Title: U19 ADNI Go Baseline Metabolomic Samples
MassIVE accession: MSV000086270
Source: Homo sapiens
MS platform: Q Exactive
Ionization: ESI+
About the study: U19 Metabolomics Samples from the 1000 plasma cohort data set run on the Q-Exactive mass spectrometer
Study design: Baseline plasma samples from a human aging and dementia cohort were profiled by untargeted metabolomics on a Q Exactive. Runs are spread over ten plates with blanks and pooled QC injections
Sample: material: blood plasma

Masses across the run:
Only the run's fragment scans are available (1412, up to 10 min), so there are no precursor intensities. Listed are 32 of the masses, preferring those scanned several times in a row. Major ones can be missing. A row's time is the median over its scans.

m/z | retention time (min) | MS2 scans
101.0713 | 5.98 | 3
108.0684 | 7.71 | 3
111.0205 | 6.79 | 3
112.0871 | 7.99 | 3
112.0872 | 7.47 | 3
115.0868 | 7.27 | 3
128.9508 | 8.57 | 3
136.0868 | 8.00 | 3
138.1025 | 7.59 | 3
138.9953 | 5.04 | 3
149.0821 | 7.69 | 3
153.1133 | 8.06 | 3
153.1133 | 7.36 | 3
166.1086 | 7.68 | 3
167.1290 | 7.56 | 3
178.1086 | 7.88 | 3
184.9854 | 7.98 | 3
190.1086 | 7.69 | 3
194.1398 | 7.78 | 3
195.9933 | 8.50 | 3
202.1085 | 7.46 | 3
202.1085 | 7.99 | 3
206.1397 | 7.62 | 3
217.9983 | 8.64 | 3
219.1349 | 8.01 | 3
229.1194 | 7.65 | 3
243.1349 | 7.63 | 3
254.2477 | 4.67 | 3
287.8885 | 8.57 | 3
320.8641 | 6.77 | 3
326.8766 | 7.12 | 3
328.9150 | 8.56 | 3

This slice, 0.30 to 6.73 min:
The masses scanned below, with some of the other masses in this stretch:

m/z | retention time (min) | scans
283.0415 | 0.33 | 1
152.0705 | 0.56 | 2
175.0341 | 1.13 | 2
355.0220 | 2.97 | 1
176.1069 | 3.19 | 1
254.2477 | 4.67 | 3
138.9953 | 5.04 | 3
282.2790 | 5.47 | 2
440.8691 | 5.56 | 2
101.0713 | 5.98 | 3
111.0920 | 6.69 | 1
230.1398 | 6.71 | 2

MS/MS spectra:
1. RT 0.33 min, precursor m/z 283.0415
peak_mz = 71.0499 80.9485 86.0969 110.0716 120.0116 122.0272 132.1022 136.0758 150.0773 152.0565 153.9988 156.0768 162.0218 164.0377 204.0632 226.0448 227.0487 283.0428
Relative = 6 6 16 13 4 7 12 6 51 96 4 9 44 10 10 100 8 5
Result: Ion C8H15N2O5S2+, likely [M+H]+ of C8H14N2O5S2; structure open. (p = 0.74).
Peak assignments:
- 71.0499 C4H7O+
- 86.0969 C5H12N+
- 120.0116 C3H6NO2S+
- 122.0272 C3H8NO2S+
- 132.1022 C6H14NO2+
- 136.0758 C8H10NO+
- 152.0565 C5H14NS2+
- 153.9988 C3H8NO2S2+
- 162.0218 C5H8NO3S+
- 164.0377 C5H10NO3S+
- 283.0428 C8H15N2O5S2+ (precursor)
Possible structures for C8H14N2O5S2 [M+H]+ (probability):
- n-monoacetylcystine, CC(=O)NC(CSSCC(N)C(=O)O)C(=O)O (0.48)
- CC(SSCC(N)C(=O)O)C(=O)NCC(=O)O (0.05)
- CC(=O)C(SSCC(N)C(=O)O)C(N)C(=O)O (0.03)
- not listed (0.44)

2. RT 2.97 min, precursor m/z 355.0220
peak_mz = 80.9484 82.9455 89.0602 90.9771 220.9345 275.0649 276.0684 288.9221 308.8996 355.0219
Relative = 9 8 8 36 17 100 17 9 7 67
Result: Best ion formula, uncertain: C15H16O4PS2+. (p = 0.89)

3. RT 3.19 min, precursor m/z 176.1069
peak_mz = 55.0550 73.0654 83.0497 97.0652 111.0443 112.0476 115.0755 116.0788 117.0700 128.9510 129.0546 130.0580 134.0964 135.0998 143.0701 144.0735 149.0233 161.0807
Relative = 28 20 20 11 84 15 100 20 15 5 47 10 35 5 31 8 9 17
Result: Best ion formula, uncertain: C11H14NO+. Much of the strong signal is not assigned to this ion.

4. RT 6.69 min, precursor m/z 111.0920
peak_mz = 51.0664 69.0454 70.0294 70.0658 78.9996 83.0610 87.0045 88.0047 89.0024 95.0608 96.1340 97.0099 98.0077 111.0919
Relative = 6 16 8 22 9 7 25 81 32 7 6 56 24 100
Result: The ion is C6H11N2+. This scan alone may not settle the call.

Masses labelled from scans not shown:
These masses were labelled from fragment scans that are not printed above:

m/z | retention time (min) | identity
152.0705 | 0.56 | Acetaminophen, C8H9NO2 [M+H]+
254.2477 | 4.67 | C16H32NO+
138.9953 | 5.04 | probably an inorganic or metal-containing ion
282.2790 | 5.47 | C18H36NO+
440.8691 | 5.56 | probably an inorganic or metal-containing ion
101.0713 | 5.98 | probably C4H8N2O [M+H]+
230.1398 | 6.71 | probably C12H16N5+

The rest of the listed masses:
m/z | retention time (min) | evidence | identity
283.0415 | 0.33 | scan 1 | probably C8H14N2O5S2 [M+H]+
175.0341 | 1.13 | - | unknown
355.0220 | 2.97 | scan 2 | tentatively C15H16O4PS2+
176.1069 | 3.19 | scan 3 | tentatively C11H14NO+ (the spectrum may be mixed)
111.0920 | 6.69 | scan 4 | probably C6H11N2+